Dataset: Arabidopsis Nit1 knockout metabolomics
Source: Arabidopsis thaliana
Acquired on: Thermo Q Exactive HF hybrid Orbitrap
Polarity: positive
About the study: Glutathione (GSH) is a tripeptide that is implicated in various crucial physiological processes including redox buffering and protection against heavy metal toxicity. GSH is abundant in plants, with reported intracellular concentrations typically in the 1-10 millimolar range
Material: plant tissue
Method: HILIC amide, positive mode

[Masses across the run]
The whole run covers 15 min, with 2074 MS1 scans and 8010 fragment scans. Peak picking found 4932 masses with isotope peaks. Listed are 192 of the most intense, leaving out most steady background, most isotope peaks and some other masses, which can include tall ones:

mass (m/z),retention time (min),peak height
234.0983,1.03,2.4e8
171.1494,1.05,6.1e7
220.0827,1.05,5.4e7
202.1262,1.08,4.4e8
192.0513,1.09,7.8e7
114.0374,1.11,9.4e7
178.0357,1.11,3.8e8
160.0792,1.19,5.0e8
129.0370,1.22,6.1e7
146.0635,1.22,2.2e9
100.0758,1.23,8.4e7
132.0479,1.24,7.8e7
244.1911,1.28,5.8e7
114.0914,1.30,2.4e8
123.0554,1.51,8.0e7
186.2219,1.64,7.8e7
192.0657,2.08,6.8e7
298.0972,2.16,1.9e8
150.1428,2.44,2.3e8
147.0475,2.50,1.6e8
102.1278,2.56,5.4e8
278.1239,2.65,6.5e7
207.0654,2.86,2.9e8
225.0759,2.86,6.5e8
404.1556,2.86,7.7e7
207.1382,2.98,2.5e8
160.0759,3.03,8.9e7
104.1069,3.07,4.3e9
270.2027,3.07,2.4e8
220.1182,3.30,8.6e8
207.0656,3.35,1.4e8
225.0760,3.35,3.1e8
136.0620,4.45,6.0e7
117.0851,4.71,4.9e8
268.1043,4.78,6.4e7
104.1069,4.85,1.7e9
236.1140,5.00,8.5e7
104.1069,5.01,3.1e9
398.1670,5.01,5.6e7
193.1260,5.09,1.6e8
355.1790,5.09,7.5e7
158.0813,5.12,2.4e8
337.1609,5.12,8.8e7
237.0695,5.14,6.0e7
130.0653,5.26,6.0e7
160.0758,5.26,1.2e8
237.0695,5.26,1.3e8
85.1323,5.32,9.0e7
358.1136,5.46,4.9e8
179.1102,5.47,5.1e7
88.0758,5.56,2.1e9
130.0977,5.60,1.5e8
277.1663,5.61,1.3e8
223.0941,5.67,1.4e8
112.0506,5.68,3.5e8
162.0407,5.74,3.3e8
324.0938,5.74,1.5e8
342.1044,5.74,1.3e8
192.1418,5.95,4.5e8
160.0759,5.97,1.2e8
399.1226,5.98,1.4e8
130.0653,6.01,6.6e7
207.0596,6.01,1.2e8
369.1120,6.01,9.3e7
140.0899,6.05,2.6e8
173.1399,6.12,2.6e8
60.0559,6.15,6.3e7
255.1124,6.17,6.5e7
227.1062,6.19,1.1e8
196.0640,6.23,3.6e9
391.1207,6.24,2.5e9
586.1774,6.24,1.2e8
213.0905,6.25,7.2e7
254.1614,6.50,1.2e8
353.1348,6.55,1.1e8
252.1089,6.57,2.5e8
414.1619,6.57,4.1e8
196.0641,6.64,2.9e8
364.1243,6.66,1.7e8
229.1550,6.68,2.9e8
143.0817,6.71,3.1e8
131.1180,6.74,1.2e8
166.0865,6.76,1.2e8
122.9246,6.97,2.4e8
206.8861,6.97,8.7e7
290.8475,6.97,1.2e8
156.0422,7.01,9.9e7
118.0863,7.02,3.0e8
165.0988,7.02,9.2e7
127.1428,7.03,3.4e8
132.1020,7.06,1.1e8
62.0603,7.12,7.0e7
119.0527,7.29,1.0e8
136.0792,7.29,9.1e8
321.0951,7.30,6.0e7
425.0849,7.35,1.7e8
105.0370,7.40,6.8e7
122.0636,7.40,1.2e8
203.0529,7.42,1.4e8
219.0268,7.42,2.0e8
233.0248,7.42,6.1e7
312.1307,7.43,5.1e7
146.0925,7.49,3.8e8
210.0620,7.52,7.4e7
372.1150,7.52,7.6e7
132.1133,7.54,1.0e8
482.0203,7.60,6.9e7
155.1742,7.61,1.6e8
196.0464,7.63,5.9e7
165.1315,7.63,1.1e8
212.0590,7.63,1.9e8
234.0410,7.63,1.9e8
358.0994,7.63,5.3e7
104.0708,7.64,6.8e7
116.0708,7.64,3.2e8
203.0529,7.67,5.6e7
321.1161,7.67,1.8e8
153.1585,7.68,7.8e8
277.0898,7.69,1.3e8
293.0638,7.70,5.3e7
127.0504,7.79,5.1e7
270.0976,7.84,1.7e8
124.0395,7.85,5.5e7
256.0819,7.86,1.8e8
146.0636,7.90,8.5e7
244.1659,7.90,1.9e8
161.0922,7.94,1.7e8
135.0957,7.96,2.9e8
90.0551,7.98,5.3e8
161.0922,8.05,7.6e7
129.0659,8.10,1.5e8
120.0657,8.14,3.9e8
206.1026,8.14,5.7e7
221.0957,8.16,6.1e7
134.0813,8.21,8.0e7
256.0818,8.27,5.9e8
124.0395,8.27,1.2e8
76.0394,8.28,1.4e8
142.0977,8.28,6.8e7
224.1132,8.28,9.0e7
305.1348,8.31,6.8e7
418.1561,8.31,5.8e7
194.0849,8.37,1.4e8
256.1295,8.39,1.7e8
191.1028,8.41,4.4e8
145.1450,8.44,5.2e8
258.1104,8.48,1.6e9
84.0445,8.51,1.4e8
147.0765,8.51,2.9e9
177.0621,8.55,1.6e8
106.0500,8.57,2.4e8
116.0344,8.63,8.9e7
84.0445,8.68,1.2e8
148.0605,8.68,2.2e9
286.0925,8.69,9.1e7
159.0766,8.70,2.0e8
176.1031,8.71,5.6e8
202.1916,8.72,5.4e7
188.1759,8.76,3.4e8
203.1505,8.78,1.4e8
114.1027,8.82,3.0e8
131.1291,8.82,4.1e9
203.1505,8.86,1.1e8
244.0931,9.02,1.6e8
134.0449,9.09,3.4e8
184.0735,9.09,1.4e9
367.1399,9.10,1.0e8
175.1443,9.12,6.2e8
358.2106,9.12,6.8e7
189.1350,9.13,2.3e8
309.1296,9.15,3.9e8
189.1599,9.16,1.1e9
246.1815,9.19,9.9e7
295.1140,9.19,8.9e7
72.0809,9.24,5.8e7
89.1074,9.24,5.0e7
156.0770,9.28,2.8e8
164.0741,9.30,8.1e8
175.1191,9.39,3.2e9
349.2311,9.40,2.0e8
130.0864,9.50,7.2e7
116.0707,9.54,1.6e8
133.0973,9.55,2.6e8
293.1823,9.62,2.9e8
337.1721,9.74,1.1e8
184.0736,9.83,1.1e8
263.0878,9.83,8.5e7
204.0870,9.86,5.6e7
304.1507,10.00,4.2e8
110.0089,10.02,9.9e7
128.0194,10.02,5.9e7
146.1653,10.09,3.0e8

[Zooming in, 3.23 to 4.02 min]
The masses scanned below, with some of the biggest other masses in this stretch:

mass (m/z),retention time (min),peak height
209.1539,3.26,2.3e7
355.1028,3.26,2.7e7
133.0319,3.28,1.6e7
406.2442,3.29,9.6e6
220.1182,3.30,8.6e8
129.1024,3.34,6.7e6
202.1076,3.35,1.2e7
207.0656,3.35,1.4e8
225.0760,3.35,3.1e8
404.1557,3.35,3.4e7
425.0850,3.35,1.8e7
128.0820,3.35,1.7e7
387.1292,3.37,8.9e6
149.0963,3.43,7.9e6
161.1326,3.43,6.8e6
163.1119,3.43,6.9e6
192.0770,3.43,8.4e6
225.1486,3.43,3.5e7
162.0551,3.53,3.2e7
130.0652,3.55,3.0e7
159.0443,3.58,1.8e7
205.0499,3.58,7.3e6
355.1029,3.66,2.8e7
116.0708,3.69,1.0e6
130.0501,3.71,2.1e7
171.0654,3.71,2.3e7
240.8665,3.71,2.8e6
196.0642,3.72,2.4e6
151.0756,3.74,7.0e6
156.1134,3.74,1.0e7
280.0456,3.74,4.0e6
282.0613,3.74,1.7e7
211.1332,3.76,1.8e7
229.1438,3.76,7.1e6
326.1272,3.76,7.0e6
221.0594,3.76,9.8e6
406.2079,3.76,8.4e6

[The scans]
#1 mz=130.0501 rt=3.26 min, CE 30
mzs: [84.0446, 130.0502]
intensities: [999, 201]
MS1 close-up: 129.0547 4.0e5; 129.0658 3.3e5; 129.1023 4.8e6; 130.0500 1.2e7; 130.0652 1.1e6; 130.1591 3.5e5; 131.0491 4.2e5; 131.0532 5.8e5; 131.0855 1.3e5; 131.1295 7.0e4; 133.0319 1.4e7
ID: Ion formula C5H8NO3+; adduct and structure open. This scan alone may not settle the call. Confidence 0.98.
Candidates for C5H7NO3 [M+H]+, with the chance of each:
- Pyroglutamic acid, O=C1CCC(C(=O)O)N1, p=27%
- 2-methylidene-1,3-oxazolidine-4-carboxylic acid, C=C1NC(C(=O)O)CO1, p=3%
- 6-oxa-1-azabicyclo[3.1.0]hexane-2-carboxylic acid, O=C(O)C1CCC2ON21, p=3%
- none of these, p=67%
Fragment ions:
- 84.0446 C4H6NO+ (CH2O2 lost)
- 130.0502 precursor

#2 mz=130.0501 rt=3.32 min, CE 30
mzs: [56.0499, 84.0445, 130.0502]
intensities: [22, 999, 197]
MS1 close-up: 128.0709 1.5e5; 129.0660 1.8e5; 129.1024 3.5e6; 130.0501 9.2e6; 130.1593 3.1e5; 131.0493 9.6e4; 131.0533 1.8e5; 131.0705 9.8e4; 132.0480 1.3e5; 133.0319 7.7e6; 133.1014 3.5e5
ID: Ion C5H8NO3+, likely [M+H]+ of C5H7NO3; structure open. Confidence 0.71.
Candidates for C5H7NO3 [M+H]+, with the chance of each:
- Pyroglutamic acid, O=C1CCC(C(=O)O)N1, p=30%
- 2-methylidene-1,3-oxazolidine-4-carboxylic acid, C=C1NC(C(=O)O)CO1, p=4%
- 6-oxa-1-azabicyclo[3.1.0]hexane-2-carboxylic acid, O=C(O)C1CCC2ON21, p=3%
- none of these, p=63%
Fragment ions:
- 84.0445 C4H6NO+ (CH2O2 lost)
- 130.0502 precursor

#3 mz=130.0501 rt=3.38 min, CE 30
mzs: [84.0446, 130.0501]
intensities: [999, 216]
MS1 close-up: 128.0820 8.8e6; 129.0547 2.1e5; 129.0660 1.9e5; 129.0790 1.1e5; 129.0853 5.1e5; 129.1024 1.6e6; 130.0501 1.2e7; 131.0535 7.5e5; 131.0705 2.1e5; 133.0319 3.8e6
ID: Ion C5H8NO3+, likely [M+H]+ of C5H7NO3; structure open. Confidence 0.78.
Candidates for C5H7NO3 [M+H]+, with the chance of each:
- Pyroglutamic acid, O=C1CCC(C(=O)O)N1, p=36%
- (3-methyl-4-oxoazetidin-2-yl) formate, CC1C(=O)NC1OC=O, p=5%
- none of these, p=59%
Fragment ions:
- 84.0446 C4H6NO+ (CH2O2 lost)
- 130.0501 precursor

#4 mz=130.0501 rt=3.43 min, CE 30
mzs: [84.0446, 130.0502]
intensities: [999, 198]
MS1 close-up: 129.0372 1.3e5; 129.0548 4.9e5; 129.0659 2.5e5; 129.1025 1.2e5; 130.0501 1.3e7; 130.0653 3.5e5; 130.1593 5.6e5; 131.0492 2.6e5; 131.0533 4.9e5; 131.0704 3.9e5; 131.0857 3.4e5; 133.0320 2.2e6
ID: Ion formula C5H8NO3+; adduct and structure open. This scan alone may not settle the call. Confidence 0.98.
Candidates for C5H7NO3 [M+H]+, with the chance of each:
- Pyroglutamic acid, O=C1CCC(C(=O)O)N1, p=32%
- (3-methyl-4-oxoazetidin-2-yl) formate, CC1C(=O)NC1OC=O, p=5%
- none of these, p=63%
Fragment ions:
- 84.0446 C4H6NO+ (CH2O2 lost)
- 130.0502 precursor

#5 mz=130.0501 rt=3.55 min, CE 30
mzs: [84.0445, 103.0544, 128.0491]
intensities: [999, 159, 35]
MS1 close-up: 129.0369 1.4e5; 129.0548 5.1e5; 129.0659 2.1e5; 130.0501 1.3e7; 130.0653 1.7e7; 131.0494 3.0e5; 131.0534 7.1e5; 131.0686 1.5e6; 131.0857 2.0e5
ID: Ion C5H8NO3+, likely [M+H]+ of C5H7NO3; structure open. Confidence 0.71. The spectrum may be mixed.
Candidates for C5H7NO3 [M+H]+, with the chance of each:
- Pyroglutamic acid, O=C1CCC(C(=O)O)N1, p=11%
- none of these, p=89%
Fragment ions:
- 84.0445 C4H6NO+ (CH2O2 lost)

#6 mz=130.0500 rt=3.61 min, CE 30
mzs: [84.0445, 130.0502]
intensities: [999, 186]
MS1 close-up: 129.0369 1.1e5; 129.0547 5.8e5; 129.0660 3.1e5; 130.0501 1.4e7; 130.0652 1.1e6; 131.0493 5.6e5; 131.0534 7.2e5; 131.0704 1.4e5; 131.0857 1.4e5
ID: Ion C5H8NO3+, likely [M+H]+ of C5H7NO3; structure open. Confidence 0.72.
Candidates for C5H7NO3 [M+H]+, with the chance of each:
- Pyroglutamic acid, O=C1CCC(C(=O)O)N1, p=30%
- 2-methylidene-1,3-oxazolidine-4-carboxylic acid, C=C1NC(C(=O)O)CO1, p=5%
- none of these, p=65%
Fragment ions:
- 84.0445 C4H6NO+ (CH2O2 lost)
- 130.0502 precursor

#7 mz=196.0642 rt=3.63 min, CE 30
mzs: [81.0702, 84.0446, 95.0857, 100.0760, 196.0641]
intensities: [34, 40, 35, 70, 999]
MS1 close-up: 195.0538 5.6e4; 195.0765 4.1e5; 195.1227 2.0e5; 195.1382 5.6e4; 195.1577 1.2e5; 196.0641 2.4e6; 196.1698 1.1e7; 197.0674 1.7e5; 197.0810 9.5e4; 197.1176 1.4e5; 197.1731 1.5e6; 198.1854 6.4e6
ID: Likely MES, O=S(=O)(O)CCN1CCOCC1 (C6H13NO4S, [M+H]+). Confidence 0.75. The spectrum may be mixed.
Candidates for C6H13NO4S [M+H]+, with the chance of each:
- MES, O=S(=O)(O)CCN1CCOCC1, p=75%
- none of these, p=25%
Fragment ions:
- 81.0702 C6H9+
- 84.0446 C4H6NO+
- 100.0760 C5H10NO+ methylene-morpholinium
- 196.0641 precursor

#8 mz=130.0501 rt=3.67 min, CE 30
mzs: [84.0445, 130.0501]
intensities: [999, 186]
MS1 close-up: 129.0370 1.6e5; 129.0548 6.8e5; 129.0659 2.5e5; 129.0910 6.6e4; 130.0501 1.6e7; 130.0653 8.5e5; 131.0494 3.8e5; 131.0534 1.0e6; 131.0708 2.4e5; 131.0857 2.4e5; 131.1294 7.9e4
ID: Ion C5H8NO3+, likely [M+H]+ of C5H7NO3; structure open. Confidence 0.72.
Candidates for C5H7NO3 [M+H]+, with the chance of each:
- Pyroglutamic acid, O=C1CCC(C(=O)O)N1, p=36%
- (3-methyl-4-oxoazetidin-2-yl) formate, CC1C(=O)NC1OC=O, p=5%
- none of these, p=59%
Fragment ions:
- 84.0445 C4H6NO+ (CH2O2 lost)
- 130.0501 precursor

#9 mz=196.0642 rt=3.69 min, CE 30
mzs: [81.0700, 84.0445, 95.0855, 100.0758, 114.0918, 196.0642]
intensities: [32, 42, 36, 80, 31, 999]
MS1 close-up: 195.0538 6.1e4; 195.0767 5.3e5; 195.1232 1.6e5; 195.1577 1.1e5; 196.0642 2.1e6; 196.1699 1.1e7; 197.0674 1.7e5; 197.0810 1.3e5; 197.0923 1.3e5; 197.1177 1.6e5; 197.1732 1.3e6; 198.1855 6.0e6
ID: Likely MES, O=S(=O)(O)CCN1CCOCC1 (C6H13NO4S, [M+H]+). Confidence 0.74. The spectrum may be mixed.
Candidates for C6H13NO4S [M+H]+, with the chance of each:
- MES, O=S(=O)(O)CCN1CCOCC1, p=74%
- none of these, p=26%
Fragment ions:
- 81.0700 C6H9+
- 84.0445 C4H6NO+
- 100.0758 C5H10NO+ methylene-morpholinium
- 114.0918 C6H12NO+ (H2O3S lost)
- 196.0642 precursor

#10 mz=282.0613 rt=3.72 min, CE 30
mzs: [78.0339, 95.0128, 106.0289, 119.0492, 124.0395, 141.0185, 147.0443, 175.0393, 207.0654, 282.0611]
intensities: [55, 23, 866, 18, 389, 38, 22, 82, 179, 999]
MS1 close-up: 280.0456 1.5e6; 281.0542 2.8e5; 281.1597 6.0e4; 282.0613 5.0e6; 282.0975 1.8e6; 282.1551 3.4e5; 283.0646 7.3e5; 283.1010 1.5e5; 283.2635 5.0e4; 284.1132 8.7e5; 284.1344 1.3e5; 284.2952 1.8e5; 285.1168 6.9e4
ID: Best ion formula, uncertain: C12H12NO7+. Confidence 0.82.
Candidates for C12H11NO7 [M+H]+, with the chance of each:
- O=C1OC(C(O)COC(=O)c2cccnc2)C(O)=C1O, p=17%
- O=C1OC(C(O)CO)C(OC(=O)c2cccnc2)=C1O, p=14%
- none of these, p=69%
Fragment ions:
- 78.0339 C5H4N+
- 106.0289 C6H4NO+ (C6H8O6 lost)
- 124.0395 C6H6NO2+ (C6H6O5 lost)
- 141.0185 C6H5O4+ (C6H7NO3 lost)
- 175.0393 C10H7O3+ (C2H5NO4 lost)
- 207.0654 C11H11O4+ (CHNO3 lost)
- 282.0611 precursor

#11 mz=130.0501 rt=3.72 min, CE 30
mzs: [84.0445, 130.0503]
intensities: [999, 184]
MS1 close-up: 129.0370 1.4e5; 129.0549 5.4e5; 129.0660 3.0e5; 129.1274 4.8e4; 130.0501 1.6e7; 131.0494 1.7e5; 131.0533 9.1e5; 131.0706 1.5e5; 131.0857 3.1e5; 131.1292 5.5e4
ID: Ion formula C5H8NO3+; adduct and structure open. This scan alone may not settle the call. Confidence 0.98.
Candidates for C5H7NO3 [M+H]+, with the chance of each:
- Pyroglutamic acid, O=C1CCC(C(=O)O)N1, p=27%
- 2-methylidene-1,3-oxazolidine-4-carboxylic acid, C=C1NC(C(=O)O)CO1, p=4%
- none of these, p=69%
Fragment ions:
- 84.0445 C4H6NO+ (CH2O2 lost)
- 130.0503 precursor

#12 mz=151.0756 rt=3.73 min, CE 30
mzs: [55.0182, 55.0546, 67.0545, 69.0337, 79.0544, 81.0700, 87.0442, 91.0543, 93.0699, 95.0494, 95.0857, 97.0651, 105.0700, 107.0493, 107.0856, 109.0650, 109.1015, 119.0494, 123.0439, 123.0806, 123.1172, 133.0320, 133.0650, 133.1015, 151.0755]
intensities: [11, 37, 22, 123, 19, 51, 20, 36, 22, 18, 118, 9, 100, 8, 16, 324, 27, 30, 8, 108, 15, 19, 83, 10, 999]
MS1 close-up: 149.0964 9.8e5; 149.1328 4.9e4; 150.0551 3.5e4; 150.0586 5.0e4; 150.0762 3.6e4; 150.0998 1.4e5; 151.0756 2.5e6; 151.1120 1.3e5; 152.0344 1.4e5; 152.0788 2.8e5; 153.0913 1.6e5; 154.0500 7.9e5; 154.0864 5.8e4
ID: Ion formula C9H11O2+; adduct and structure open. Confidence 1.00.
Fragment ions:
- 55.0546 C4H7+ (C5H4O2 lost)
- 67.0545 C5H7+ (C4H4O2 lost)
- 69.0337 C4H5O+ (C5H6O lost)
- 79.0544 C6H7+ (C3H4O2 lost)
- 81.0700 C6H9+ (C3H2O2 lost)
- 87.0442 C4H7O2+ (C5H4 lost)
- 91.0543 C7H7+ (C2H4O2 lost)
- 93.0699 C7H9+ (C2H2O2 lost)
- 95.0494 C6H7O+ (C3H4O lost)
- 95.0857 C7H11+ (C2O2 lost)
- 105.0700 C8H9+ (CH2O2 lost)
- 107.0856 C8H11+ (CO2 lost)
- 109.0650 C7H9O+ (C2H2O lost)
- 119.0494 C8H7O+ (CH4O lost)
- 123.0806 C8H11O+ (CO lost)
- 133.0650 C9H9O+ (H2O lost)
- 151.0755 precursor

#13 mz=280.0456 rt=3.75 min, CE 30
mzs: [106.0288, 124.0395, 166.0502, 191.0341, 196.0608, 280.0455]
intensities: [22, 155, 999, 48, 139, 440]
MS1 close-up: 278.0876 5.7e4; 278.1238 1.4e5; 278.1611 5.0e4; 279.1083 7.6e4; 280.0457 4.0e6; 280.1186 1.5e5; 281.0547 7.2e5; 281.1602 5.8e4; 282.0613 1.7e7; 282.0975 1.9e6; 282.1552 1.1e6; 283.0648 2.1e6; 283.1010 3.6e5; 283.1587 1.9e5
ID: Best ion formula, uncertain: C12H10NO7+. This ion alone may not settle the call. Confidence 0.81.
Fragment ions:
- 124.0395 C6H6NO2+ (C6H4O5 lost)
- 166.0502 C8H8NO3+ (C4H2O4 lost)
- 191.0341 C10H7O4+ (C2H3NO3 lost)
- 196.0608 C9H10NO4+ (C3O3 lost)
- 280.0455 precursor

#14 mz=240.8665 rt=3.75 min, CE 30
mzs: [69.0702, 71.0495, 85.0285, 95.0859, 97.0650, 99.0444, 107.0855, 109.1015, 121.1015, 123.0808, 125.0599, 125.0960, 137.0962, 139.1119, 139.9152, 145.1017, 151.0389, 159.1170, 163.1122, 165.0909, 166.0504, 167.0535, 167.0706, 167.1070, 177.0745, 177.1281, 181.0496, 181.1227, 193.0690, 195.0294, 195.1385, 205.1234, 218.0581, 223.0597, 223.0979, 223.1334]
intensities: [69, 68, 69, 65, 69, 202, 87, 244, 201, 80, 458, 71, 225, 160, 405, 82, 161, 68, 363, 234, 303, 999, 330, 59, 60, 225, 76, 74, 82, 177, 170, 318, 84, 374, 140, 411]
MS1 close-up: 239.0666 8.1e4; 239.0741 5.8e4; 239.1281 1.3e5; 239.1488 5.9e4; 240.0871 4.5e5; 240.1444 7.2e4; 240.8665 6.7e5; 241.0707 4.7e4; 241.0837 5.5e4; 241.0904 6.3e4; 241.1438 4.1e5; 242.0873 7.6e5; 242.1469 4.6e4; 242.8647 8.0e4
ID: No confident formula. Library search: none.

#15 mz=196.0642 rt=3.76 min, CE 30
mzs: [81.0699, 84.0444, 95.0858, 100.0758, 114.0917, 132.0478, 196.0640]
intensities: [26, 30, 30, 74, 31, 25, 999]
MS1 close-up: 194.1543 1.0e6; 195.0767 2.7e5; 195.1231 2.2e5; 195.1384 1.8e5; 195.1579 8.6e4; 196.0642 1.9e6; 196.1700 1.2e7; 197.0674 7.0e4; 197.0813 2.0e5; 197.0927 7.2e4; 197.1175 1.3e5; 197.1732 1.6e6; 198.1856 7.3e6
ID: Likely MES, O=S(=O)(O)CCN1CCOCC1 (C6H13NO4S, [M+H]+). Confidence 0.73. The spectrum may be mixed.
Candidates for C6H13NO4S [M+H]+, with the chance of each:
- MES, O=S(=O)(O)CCN1CCOCC1, p=73%
- none of these, p=27%
Fragment ions:
- 81.0699 C6H9+
- 84.0444 C4H6NO+
- 100.0758 C5H10NO+ methylene-morpholinium
- 114.0917 C6H12NO+ (H2O3S lost)
- 132.0478 C5H10NOS+ (CH2O2 + H2O lost)
- 196.0640 precursor

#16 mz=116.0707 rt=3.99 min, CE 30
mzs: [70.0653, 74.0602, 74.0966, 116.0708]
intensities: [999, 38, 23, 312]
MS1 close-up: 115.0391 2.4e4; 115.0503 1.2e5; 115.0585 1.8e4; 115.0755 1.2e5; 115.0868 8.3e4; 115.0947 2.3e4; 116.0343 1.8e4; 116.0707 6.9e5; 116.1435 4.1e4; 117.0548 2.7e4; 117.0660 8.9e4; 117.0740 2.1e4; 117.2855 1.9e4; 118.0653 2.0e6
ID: Ion C5H10NO2+, likely [M+H]+ of C5H9NO2; structure open. Confidence 0.78.
Candidates for C5H9NO2 [M+H]+, with the chance of each:
- Proline, O=C(O)C1CCCN1, p=36%
- none of these, p=64%
Fragment ions:
- 70.0653 C4H8N+ (CH2O2 lost)
- 116.0708 precursor

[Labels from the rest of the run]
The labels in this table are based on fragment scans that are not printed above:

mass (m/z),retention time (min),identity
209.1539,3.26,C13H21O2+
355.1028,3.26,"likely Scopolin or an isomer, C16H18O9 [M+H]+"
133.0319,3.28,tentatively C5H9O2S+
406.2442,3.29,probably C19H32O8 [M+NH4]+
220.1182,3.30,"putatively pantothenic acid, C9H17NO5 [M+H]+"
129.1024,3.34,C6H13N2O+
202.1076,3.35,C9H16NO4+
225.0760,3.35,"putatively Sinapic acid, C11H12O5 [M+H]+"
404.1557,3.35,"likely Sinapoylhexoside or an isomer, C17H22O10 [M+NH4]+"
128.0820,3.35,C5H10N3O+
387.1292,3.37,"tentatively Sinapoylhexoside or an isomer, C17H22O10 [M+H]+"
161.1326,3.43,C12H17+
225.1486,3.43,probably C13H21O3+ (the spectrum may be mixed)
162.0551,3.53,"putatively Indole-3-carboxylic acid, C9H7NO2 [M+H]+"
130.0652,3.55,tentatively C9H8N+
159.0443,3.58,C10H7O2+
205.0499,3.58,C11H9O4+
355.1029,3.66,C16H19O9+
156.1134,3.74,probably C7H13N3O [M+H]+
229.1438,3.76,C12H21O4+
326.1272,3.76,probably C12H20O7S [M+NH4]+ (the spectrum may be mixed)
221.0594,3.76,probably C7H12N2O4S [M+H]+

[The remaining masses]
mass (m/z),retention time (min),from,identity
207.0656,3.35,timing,probably [M+H-H2O]+ of the molecule that gives 225.0760 (putatively Sinapic acid)
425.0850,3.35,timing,probably [M+K]+ of the molecule that gives 404.1557 (likely Sinapoylhexoside or an isomer)
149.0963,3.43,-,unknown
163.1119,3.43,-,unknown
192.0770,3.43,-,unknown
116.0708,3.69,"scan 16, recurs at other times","probably C5H9NO2 [M+H]+ (perhaps background, or a peak's tail)"
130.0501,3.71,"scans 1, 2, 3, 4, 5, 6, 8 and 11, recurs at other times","probably C5H7NO3 [M+H]+ (perhaps background, or a peak's tail)"
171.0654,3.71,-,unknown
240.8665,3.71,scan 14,unknown
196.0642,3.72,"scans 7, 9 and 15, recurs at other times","likely MES, C6H13NO4S [M+H]+ (the spectrum may be mixed), usually a lab contaminant (perhaps background, or a peak's tail)"
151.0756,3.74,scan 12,C9H11O2+
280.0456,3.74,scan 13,tentatively C12H10NO7+
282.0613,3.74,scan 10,tentatively C12H12NO7+
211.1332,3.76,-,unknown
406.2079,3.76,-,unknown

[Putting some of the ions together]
- At 3.35 min, 2 masses probably come from one molecule, putatively Sinapic acid (C11H12O5): 225.0760 [M+H]+ and 207.0656 [M+H-H2O]+.
- At 3.35 min, 2 masses probably come from one molecule, likely Sinapoylhexoside or an isomer (C17H22O10): 404.1557 [M+NH4]+ and 425.0850 [M+K]+.